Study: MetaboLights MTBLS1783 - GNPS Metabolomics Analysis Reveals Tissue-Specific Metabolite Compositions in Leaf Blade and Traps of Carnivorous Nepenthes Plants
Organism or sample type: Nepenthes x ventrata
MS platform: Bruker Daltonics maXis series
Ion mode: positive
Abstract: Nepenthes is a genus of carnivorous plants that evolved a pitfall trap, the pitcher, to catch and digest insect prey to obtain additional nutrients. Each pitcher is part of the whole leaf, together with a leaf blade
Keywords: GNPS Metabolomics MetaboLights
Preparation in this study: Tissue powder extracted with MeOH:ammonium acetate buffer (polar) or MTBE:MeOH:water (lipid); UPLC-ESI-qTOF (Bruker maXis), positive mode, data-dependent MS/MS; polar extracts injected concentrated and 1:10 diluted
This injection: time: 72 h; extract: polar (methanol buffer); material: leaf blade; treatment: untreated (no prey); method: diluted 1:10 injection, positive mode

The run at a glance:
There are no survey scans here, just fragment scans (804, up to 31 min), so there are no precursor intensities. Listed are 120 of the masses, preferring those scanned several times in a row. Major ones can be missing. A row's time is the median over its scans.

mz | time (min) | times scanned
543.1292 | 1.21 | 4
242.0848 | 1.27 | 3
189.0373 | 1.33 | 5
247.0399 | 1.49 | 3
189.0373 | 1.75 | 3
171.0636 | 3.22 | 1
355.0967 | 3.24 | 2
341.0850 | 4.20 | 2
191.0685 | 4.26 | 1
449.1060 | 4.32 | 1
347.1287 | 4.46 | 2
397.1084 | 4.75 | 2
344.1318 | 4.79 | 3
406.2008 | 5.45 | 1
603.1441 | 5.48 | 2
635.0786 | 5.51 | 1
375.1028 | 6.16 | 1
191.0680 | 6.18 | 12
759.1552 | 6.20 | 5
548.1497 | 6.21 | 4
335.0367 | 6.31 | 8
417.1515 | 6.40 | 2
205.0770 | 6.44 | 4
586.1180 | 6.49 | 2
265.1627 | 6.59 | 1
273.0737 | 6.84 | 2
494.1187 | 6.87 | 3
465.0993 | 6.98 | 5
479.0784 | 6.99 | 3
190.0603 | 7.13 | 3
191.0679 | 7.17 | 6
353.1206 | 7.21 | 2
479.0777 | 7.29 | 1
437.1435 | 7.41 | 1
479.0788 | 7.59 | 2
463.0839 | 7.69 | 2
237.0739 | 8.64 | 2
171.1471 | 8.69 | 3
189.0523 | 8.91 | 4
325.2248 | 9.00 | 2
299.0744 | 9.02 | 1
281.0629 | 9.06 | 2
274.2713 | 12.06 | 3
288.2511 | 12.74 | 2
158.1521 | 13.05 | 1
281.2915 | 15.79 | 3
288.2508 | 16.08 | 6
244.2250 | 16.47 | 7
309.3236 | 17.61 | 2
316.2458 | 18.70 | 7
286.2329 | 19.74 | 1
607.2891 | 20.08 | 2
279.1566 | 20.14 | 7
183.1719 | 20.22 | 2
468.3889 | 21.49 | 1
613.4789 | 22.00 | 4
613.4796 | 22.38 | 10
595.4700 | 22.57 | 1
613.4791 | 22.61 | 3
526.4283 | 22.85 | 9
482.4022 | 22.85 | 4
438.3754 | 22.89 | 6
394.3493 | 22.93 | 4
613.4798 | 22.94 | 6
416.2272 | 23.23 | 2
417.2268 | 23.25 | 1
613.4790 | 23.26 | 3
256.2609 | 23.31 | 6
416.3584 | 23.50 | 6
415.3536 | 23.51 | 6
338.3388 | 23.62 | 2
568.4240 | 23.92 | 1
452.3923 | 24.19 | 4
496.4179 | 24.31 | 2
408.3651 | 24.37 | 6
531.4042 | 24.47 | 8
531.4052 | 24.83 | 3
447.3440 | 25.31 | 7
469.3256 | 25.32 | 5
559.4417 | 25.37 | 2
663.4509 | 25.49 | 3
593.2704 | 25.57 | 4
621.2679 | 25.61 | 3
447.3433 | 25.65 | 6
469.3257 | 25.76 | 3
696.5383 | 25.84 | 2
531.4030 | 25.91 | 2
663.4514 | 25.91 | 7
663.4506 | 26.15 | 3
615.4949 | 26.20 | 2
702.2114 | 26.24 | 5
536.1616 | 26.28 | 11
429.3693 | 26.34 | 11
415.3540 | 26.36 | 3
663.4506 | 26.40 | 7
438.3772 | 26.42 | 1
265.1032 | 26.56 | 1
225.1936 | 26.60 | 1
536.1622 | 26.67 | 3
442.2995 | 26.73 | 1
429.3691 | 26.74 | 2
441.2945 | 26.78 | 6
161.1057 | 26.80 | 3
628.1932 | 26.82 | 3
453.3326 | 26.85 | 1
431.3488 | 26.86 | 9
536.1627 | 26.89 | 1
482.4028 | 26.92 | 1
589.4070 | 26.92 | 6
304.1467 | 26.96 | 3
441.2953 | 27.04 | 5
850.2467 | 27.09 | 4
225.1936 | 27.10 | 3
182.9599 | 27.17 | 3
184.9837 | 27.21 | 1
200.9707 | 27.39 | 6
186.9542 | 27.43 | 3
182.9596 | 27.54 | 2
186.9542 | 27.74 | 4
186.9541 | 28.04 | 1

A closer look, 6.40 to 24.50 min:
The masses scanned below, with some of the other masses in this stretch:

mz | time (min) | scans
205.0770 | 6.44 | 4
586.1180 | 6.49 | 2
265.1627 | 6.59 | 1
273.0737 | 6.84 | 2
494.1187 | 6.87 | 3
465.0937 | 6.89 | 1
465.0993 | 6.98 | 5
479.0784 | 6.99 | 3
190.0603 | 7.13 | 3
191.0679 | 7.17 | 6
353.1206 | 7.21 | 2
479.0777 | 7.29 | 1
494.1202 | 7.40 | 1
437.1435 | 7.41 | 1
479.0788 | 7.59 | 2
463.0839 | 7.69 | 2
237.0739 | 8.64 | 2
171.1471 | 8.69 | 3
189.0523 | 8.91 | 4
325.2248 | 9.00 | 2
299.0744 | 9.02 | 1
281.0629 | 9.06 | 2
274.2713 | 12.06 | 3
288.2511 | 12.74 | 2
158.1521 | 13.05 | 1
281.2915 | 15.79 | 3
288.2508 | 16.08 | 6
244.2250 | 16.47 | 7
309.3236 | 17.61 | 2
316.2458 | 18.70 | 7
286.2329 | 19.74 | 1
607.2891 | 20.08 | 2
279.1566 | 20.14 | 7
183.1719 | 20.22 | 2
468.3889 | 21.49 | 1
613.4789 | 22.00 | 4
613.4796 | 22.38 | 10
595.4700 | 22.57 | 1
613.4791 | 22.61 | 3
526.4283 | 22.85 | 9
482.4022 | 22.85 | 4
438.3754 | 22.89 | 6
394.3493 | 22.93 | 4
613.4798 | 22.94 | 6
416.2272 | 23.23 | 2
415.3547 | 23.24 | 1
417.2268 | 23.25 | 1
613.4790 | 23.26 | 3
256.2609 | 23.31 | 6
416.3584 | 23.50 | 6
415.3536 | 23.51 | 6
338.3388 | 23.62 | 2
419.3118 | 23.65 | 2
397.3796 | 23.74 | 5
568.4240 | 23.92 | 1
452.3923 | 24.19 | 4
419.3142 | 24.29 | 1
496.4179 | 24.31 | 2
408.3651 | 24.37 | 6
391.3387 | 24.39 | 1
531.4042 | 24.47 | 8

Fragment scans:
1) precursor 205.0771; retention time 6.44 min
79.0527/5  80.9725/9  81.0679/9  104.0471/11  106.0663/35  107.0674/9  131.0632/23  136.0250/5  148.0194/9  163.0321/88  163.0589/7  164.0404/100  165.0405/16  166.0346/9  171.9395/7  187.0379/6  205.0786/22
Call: Likely formula C11H12N2S ([M+H]+, ion C11H13N2S+). This scan alone may not settle the call.
Possible structures for C11H12N2S [M+H]+ (probability):
6-methyl-2-prop-2-enylsulfanyl-1H-benzimidazole, C=CCSc1nc2ccc(C)cc2[nH]1, p=0.17
not listed, p=0.83
Peak formulas, by exact mass:
205.0786 = C11H13N2S+ precursor
164.0404 = C8H8N2S+•
163.0321 = C8H7N2S+ (loss of C3H6)

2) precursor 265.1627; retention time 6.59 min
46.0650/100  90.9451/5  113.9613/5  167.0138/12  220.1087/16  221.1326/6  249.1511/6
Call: [M+H]+ of C13H20N4O2; a weak lead is 3,3'-(4-Methylbenzene-1,3-diyl)bis(1,1-dimethylurea), Cc1ccc(NC(=O)N(C)C)cc1NC(=O)N(C)C or something close to it. This scan alone may not settle the call.
Possible structures for C13H20N4O2 [M+H]+ (probability):
3,3'-(4-Methylbenzene-1,3-diyl)bis(1,1-dimethylurea), Cc1ccc(NC(=O)N(C)C)cc1NC(=O)N(C)C, p=0.38
Cc1c(NC(=O)N(C)C)cccc1NC(=O)N(C)C, p=0.12
not listed, p=0.50
Peak formulas, by exact mass:
220.1087 = C11H14N3O2+ (loss of C2H7N)
46.0650 = C2H8N+

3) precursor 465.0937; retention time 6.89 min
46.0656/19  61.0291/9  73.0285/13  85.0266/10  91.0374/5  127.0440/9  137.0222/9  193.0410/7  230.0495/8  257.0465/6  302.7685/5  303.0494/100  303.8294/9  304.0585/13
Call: Fragments with one fitting formula: 73.0285 C3H5O2+, 61.0291 C2H5O2+, 46.0656 C2H8N+. No formula scored well. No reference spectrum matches.

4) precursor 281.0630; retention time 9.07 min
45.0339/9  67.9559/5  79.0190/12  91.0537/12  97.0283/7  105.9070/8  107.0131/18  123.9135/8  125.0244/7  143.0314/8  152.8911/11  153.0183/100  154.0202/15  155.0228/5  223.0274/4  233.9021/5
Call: Tentative composition C13H13O7+. This scan alone may not settle the call.
Peak formulas, by exact mass:
153.0183 = C7H5O4+
97.0283 = C5H5O2+
91.0537 = C7H7+
45.0339 = C2H5O+

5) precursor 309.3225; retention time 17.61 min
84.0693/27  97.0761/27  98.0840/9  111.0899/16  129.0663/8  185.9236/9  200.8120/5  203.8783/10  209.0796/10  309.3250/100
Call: [M+H]+ of C20H40N2; a weak lead is 2-heptadecyl-4,5-dihydro-1H-imidazole, CCCCCCCCCCCCCCCCCC1=NCCN1 or something close to it. This scan alone may not settle the call.
Peak formulas, by exact mass:
309.3250 = C20H41N2+ precursor
97.0761 = C5H9N2+

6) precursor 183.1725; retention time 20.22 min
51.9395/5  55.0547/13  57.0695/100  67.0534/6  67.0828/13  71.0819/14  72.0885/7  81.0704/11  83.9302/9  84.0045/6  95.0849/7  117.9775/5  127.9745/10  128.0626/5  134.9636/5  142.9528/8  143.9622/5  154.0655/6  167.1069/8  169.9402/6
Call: The ion is C12H23O+.
Peak formulas, by exact mass:
95.0849 = C7H11+ (loss of C5H12O)
81.0704 = C6H9+
67.0534 = C5H7+
57.0695 = C4H9+
55.0547 = C4H7+

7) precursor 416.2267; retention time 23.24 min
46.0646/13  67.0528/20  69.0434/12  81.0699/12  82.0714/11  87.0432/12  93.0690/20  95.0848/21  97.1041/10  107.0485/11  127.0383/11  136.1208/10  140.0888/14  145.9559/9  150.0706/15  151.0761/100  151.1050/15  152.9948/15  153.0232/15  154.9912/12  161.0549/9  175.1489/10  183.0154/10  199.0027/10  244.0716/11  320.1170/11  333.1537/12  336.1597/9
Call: Tentative composition C20H34NO8+. This spectrum alone may not be enough to confirm it.
Peak formulas, by exact mass:
333.1537 = C15H25O8+ (loss of C5H9N)
183.0154 = C7H5NO5+•
175.1489 = C13H19+
151.0761 = C9H11O2+
127.0383 = C6H7O3+
107.0485 = C7H7O+
95.0848 = C7H11+
93.0690 = C7H9+
87.0432 = C4H7O2+
81.0699 = C6H9+
67.0528 = C5H7+

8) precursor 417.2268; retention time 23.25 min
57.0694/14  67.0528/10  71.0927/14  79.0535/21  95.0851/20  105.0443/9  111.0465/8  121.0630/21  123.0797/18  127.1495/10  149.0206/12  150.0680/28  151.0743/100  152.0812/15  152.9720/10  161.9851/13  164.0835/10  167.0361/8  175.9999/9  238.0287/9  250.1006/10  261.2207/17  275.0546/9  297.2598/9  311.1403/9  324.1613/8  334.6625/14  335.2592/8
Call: Tentative composition C24H33O6+. This scan alone may not settle the call.
Peak formulas, by exact mass:
275.0546 = C14H11O6+
261.2207 = C18H29O+
164.0835 = C10H12O2+•
151.0743 = C9H11O2+
150.0680 = C9H10O2+•
123.0797 = C8H11O+
95.0851 = C7H11+
79.0535 = C6H7+
67.0528 = C5H7+
57.0694 = C4H9+

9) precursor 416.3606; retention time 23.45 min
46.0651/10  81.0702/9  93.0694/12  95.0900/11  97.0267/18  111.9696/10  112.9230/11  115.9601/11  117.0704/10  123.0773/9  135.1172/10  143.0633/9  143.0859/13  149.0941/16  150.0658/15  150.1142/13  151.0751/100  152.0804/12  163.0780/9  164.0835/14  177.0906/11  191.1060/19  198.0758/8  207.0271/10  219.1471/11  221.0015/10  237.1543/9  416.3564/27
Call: Fragments with one fitting formula: 143.0859 C11H11+, 135.1172 C10H15+, 117.0704 C9H9+, 93.0694 C7H9+, 81.0702 C6H9+, 46.0651 C2H8N+. No formula scored well. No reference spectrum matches.

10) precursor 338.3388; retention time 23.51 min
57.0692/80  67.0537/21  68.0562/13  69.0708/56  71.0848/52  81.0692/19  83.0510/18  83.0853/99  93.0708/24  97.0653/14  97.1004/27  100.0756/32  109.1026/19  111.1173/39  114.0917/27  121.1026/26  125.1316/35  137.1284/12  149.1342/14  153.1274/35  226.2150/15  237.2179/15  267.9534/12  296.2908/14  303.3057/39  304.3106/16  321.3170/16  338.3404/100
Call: Likely the lipid FA 22:1 amide (C22H43NO, [M+H]+).
Peak formulas, by exact mass:
338.3404 = C22H44NO+ precursor
321.3170 = C22H41O+ (loss of NH3)
303.3057 = C22H39+ (loss of H2O + NH3)
226.2150 = C14H28NO+
153.1274 = C10H17O+
125.1316 = C9H17+
114.0917 = C6H12NO+
111.1173 = C8H15+
100.0756 = C5H10NO+
97.1004 = C7H13+
97.0653 = C6H9O+
93.0708 = C7H9+
83.0853 = C6H11+
81.0692 = C6H9+
71.0848 = C5H11+
69.0708 = C5H9+
67.0537 = C5H7+
57.0692 = C4H9+

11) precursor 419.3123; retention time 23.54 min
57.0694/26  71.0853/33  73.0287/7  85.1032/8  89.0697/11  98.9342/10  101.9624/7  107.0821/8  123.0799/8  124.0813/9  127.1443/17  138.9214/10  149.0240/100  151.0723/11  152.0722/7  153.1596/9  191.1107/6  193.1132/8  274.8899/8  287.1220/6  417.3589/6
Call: Likely formula C26H42O4 ([M+H]+, ion C26H43O4+). Class: Benzene and substituted derivatives.
Possible structures for C26H42O4 [M+H]+ (probability):
Diisononyl phthalate, CC(C)CCCCCCOC(=O)c1ccccc1C(=O)OCCCCCCC(C)C, p=0.23
Octyl decyl phthalate, CCCCCCCCCCOC(=O)c1ccccc1C(=O)OCCCCCCCC, p=0.05
Dinonyl phthalate, CCCCCCCCCOC(=O)c1ccccc1C(=O)OCCCCCCCCC, p=0.04
not listed, p=0.68
Peak formulas, by exact mass:
149.0240 = C8H5O3+
123.0799 = C8H11O+
73.0287 = C3H5O2+
71.0853 = C5H11+
57.0694 = C4H9+

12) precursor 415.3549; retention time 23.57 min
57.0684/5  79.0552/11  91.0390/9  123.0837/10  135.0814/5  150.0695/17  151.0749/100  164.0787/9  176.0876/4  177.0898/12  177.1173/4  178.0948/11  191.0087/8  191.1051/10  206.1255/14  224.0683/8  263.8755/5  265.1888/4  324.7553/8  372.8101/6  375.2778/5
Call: Tentative composition C28H47O2+. Class: Prenol lipids.
Possible structures for C28H46O2 [M+H]+ (probability):
CC(C)=CCCC(C)CCCC(C)CCCC1(C)CCc2cc(O)c(C)c(C)c2O1, p=0.13
CC(=CCCC(C)CCCC1(C)CCc2c(C)c(O)cc(C)c2O1)CCCC(C)C, p=0.10
CC(=CCCC1(C)CCc2cc(O)c(C)c(C)c2O1)CCCC(C)CCCC(C)C, p=0.10
CC(=CCCC(C)CCCC1(C)CCc2cc(O)c(C)c(C)c2O1)CCCC(C)C, p=0.09
CC(C)=CCCC(C)CCCC(C)CCCC1(C)CCc2c(C)c(O)cc(C)c2O1, p=0.05
not listed, p=0.53
Peak formulas, by exact mass:
191.1051 = C12H15O2+
177.0898 = C11H13O2+
151.0749 = C9H11O2+
135.0814 = C9H11O+
79.0552 = C6H7+

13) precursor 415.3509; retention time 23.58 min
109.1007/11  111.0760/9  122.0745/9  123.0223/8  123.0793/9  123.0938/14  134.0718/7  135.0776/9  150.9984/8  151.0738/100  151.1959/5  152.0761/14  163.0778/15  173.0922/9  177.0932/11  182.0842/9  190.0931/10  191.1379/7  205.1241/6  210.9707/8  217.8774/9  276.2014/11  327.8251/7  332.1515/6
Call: Fragments with one fitting formula: 109.1007 C8H13+. Formula candidates: C23H47N2O4+ 0.21. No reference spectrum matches.

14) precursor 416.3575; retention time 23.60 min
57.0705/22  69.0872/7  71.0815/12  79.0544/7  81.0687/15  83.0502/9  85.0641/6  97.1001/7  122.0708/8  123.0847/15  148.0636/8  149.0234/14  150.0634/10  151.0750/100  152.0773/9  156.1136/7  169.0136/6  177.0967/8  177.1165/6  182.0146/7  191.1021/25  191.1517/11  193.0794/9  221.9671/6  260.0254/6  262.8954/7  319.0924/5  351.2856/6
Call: Tentative composition C28H47O2+. The selected precursor is its M+1 isotope peak.

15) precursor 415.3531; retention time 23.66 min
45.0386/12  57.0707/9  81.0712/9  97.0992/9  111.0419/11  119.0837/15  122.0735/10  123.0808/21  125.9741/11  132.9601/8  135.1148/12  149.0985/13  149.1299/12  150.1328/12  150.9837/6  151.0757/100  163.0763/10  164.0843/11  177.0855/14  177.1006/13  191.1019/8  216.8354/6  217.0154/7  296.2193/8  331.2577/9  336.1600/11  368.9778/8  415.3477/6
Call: Tentative composition C28H47O2+. This scan alone may not settle the call. Some main peaks are unassigned, so the spectrum may be mixed.

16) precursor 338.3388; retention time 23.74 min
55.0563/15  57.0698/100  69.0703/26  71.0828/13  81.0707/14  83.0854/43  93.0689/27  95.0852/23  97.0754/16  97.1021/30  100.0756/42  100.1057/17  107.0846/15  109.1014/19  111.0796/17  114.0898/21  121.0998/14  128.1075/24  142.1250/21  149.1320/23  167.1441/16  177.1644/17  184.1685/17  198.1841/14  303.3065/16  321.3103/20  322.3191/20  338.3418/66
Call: Tentatively the lipid FA 22:1 amide (C22H43NO, [M+H]+).
Peak formulas, by exact mass:
338.3418 = C22H44NO+ precursor
198.1841 = C12H24NO+
184.1685 = C11H22NO+
177.1644 = C13H21+
149.1320 = C11H17+
128.1075 = C7H14NO+
121.0998 = C9H13+
111.0796 = C7H11O+
109.1014 = C8H13+
107.0846 = C8H11+
100.0756 = C5H10NO+
97.1021 = C7H13+
95.0852 = C7H11+
93.0689 = C7H9+
83.0854 = C6H11+
81.0707 = C6H9+
69.0703 = C5H9+
57.0698 = C4H9+

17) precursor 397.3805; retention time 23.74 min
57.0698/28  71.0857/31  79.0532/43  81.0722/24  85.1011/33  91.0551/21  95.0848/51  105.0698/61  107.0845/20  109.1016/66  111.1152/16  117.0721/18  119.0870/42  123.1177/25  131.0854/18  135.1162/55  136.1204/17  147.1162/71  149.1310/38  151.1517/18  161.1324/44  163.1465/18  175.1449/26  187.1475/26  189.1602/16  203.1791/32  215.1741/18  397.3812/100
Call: Tentative composition C29H49+.
Peak formulas, by exact mass:
397.3812 = C29H49+ precursor
203.1791 = C15H23+
187.1475 = C14H19+
161.1324 = C12H17+
149.1310 = C11H17+
147.1162 = C11H15+
135.1162 = C10H15+
131.0854 = C10H11+
123.1177 = C9H15+
109.1016 = C8H13+
107.0845 = C8H11+
105.0698 = C8H9+
95.0848 = C7H11+
91.0551 = C7H7+
85.1011 = C6H13+
79.0532 = C6H7+
71.0857 = C5H11+
57.0698 = C4H9+

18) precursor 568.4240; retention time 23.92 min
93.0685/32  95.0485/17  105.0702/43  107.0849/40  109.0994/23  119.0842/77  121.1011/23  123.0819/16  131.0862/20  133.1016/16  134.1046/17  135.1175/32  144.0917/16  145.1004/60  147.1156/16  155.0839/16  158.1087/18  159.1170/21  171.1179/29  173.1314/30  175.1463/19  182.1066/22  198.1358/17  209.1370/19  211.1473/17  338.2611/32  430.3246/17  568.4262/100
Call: Fragments with one fitting formula: 159.1170 C12H15+, 145.1004 C11H13+, 135.1175 C10H15+, 133.1016 C10H13+, 131.0862 C10H11+, 121.1011 C9H13+, 107.0849 C8H11+, 105.0702 C8H9+. No formula scored well. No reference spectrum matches.

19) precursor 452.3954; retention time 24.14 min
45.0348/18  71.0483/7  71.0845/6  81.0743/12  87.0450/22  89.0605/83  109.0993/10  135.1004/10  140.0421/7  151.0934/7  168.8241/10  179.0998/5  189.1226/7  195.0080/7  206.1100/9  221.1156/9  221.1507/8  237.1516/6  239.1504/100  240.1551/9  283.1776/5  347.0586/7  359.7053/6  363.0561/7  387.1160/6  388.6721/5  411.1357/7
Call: Tentative composition C24H54NO6+. This scan alone may not settle the call.

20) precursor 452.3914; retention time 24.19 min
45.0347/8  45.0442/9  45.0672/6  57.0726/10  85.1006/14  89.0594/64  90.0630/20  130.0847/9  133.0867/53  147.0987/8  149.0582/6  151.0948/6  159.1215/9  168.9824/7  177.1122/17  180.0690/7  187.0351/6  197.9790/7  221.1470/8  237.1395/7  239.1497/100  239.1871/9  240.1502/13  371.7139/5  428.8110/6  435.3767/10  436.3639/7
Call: Likely formula C24H50O6 ([M+NH4]+, ion C24H54NO6+).
Peak formulas, by exact mass:
436.3639 = C23H50NO6+ (loss of CH4)
239.1497 = C10H23O6+
85.1006 = C6H13+
45.0347 = C2H5O+

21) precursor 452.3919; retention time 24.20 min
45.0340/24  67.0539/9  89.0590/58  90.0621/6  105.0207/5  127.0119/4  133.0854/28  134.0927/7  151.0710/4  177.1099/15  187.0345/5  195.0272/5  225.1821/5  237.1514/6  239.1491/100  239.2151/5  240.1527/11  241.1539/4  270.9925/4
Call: Tentative composition C24H54NO6+. This scan alone may not settle the call.
Possible structures for C24H50O6 [M+NH4]+ (probability):
CCCCCCCCCCCCCCOCCOCCOCCOCCOCCO, p=0.27
CCCCCCCOCCOCCOCCOCCOCCOCCCCCCC, p=0.06
not listed, p=0.67
Peak formulas, by exact mass:
239.1491 = C10H23O6+
67.0539 = C5H7+
45.0340 = C2H5O+

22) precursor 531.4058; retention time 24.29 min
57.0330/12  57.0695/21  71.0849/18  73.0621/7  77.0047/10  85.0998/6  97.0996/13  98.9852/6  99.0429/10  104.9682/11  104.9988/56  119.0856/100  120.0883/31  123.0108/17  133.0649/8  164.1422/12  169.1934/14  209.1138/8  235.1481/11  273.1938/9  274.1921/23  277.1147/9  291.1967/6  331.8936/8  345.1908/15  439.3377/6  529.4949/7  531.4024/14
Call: Likely Didodecyl 3,3'-sulphinylbispropionate, CCCCCCCCCCCCOC(=O)CC[S+]([O-])CCC(=O)OCCCCCCCCCCCC or a close isomer (C30H58O5S, [M+H]+).
Peak formulas, by exact mass:
531.4024 = C30H59O5S+ precursor
439.3377 = C26H47O5+
274.1921 = C18H26O2+•
169.1934 = C12H25+
133.0649 = C9H9O+
123.0108 = C3H7O3S+
119.0856 = C9H11+
99.0429 = C5H7O2+
85.0998 = C6H13+
77.0047 = C2H5OS+
71.0849 = C5H11+
57.0695 = C4H9+
57.0330 = C3H5O+

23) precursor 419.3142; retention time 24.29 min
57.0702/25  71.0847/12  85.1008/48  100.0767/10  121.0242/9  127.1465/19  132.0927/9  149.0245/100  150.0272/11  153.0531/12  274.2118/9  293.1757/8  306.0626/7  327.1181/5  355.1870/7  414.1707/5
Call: The ion is C26H43O4+. This scan alone may not settle the call.

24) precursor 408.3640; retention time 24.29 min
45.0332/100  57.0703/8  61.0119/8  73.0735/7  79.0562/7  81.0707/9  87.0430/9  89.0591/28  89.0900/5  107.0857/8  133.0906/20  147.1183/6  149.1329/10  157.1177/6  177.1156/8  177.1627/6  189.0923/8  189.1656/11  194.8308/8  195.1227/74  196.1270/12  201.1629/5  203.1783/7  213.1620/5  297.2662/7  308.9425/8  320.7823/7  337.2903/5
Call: [M+NH4]+ of C22H46O5; a weak lead is 2-[2-[2-(2-tetradecoxyethoxy)ethoxy]ethoxy]ethanol, CCCCCCCCCCCCCCOCCOCCOCCOCCO or something close to it. Class: Organooxygen compounds. This scan alone may not settle the call.
Peak formulas, by exact mass:
203.1783 = C15H23+
201.1629 = C15H21+
195.1227 = C8H19O5+
177.1627 = C13H21+
149.1329 = C11H17+
107.0857 = C8H11+
87.0430 = C4H7O2+
81.0707 = C6H9+
57.0703 = C4H9+
45.0332 = C2H5O+

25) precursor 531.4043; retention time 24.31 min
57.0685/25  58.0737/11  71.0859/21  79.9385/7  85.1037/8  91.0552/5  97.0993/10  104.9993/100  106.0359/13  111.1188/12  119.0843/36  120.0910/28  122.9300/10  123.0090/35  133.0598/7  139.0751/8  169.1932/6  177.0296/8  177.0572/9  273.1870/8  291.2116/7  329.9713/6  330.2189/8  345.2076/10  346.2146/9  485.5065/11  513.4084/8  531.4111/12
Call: Likely CCCCCCCCCCCCOC(=O)CCSCCC(=O)OCCCCCCC(O)CCCCC or a close isomer (C30H58O5S, [M+H]+). Class: Carboxylic acids and derivatives.
Peak formulas, by exact mass:
531.4111 = C30H59O5S+ precursor
345.2076 = C18H33O4S+
273.1870 = C15H29O2S+
177.0572 = C7H13O3S+
139.0751 = C8H11O2+
119.0843 = C9H11+
104.9993 = C3H5O2S+
91.0552 = C7H7+
71.0859 = C5H11+

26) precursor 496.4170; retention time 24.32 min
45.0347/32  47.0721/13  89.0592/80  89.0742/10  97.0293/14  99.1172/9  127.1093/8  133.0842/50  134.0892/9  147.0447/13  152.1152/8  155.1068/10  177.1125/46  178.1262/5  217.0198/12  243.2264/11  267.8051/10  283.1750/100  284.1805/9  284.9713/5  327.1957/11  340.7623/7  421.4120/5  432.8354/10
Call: Likely formula C26H54O7 ([M+NH4]+, ion C26H58NO7+). This scan alone may not settle the call.
Possible structures for C26H54O7 [M+NH4]+ (probability):
3,6,9,12,15,18-Hexaoxadotriacontan-1-ol, CCCCCCCCCCCCCCOCCOCCOCCOCCOCCOCCO, p=0.28
CCCCCCCCCCCCC(C)OCCOCCOCCOCCOCCOCCO (in silico), p=0.05
not listed, p=0.67
Peak formulas, by exact mass:
283.1750 = C12H27O7+
155.1068 = C9H15O2+
99.1172 = C7H15+
97.0293 = C5H5O2+

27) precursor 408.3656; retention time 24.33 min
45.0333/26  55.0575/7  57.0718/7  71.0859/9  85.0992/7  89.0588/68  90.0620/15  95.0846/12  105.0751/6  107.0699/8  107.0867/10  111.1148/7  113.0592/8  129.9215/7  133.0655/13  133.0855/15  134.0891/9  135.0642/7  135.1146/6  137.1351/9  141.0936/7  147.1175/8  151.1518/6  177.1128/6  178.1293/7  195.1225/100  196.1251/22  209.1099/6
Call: Likely formula C22H46O5 ([M+NH4]+, ion C22H50NO5+). Class: Organooxygen compounds. This scan alone may not settle the call.
Possible structures for C22H46O5 [M+NH4]+ (probability):
2-[2-[2-(2-tetradecoxyethoxy)ethoxy]ethoxy]ethanol, CCCCCCCCCCCCCCOCCOCCOCCOCCO, p=0.24
not listed, p=0.76
Peak formulas, by exact mass:
195.1225 = C8H19O5+
147.1175 = C11H15+
135.0642 = C5H11O4+
113.0592 = C6H9O2+
107.0699 = C4H11O3+
95.0846 = C7H11+
71.0859 = C5H11+
45.0333 = C2H5O+

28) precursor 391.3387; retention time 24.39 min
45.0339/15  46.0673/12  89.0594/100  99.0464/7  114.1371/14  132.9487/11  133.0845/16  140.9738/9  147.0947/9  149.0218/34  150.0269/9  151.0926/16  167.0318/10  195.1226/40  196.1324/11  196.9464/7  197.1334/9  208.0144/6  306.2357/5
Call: Appears at about the same time as scan 24, and together they fit one molecule, C22H46O5, as [M+NH4]+ there and [M+H]+ here. The ion is then C22H47O5+.
Peak formulas, by exact mass:
195.1226 = C8H19O5+
45.0339 = C2H5O+

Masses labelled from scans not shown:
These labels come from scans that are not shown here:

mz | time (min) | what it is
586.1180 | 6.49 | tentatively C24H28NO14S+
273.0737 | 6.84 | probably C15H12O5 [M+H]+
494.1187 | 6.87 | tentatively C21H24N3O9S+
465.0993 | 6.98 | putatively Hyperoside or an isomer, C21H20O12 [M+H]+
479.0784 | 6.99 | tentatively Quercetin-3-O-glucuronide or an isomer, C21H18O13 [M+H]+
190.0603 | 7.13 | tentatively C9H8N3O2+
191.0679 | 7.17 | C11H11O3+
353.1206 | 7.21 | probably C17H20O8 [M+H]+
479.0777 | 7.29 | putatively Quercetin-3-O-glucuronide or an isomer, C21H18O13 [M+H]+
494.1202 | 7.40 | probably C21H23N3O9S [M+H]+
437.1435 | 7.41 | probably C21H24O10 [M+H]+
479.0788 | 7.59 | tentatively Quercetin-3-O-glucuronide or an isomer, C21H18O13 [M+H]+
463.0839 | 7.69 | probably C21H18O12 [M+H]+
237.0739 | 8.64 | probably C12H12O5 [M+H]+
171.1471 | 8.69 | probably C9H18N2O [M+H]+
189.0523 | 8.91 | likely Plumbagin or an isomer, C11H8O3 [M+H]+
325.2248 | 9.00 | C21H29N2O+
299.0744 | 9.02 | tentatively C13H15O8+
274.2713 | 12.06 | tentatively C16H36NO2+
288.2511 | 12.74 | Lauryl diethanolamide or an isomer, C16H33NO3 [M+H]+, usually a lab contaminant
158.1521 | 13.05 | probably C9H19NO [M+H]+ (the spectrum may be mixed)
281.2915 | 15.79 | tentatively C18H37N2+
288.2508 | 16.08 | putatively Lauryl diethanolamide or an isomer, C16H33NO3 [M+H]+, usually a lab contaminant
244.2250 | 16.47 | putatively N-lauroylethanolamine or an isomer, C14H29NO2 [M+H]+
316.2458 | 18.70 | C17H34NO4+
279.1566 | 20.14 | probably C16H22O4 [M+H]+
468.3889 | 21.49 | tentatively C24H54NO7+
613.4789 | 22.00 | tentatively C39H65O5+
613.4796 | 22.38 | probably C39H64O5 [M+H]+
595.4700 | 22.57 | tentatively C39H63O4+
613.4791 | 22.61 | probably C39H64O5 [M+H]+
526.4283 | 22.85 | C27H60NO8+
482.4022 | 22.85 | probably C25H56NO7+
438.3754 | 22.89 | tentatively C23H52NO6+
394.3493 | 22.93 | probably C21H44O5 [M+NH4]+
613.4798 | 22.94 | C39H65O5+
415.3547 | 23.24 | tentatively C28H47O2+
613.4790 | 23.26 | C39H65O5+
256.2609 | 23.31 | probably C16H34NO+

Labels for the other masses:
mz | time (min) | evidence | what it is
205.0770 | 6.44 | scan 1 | probably C11H12N2S [M+H]+
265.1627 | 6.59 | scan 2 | tentatively 3,3'-(4-Methylbenzene-1,3-diyl)bis(1,1-dimethylurea) or an isomer, C13H20N4O2 [M+H]+
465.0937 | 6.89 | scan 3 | unlabelled
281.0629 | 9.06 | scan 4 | tentatively C13H13O7+
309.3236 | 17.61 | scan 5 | tentatively 2-heptadecyl-4,5-dihydro-1H-imidazole or an isomer, C20H40N2 [M+H]+, usually a lab contaminant
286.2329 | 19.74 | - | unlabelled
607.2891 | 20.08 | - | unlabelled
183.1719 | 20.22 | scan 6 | C12H23O+
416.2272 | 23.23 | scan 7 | tentatively C20H34NO8+
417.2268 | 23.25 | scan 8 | tentatively C24H33O6+
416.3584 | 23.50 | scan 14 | perhaps an isotope peak of C28H47O2+
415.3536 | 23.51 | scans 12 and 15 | tentatively C28H47O2+
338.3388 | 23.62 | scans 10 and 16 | likely FA 22:1 amide, C22H43NO [M+H]+, usually a lab contaminant
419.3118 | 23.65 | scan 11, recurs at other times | probably C26H42O4 [M+H]+ (perhaps background, or a peak's tail)
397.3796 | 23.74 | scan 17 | tentatively C29H49+
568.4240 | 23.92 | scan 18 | unlabelled
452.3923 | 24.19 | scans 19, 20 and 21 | probably C24H50O6 [M+NH4]+
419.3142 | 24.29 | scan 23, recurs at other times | probably C26H43O4+ (perhaps background, or a peak's tail)
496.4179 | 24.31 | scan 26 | probably C26H54O7 [M+NH4]+
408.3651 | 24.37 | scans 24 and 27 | tentatively 2-[2-[2-(2-tetradecoxyethoxy)ethoxy]ethoxy]ethanol or an isomer, C22H46O5 [M+NH4]+, usually a lab contaminant
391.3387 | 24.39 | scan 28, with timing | probably [M+H]+ of the molecule that gives 408.3651 (C22H46O5), usually a lab contaminant
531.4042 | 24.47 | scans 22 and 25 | likely Didodecyl 3,3'-sulphinylbispropionate or an isomer, C30H58O5S [M+H]+, usually a lab contaminant

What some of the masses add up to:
- At 24.37 min, 2 masses probably come from one molecule, tentatively 2-[2-[2-(2-tetradecoxyethoxy)ethoxy]ethoxy]ethanol or an isomer (C22H46O5), usually a lab contaminant: 408.3651 [M+NH4]+ and 391.3387 [M+H]+.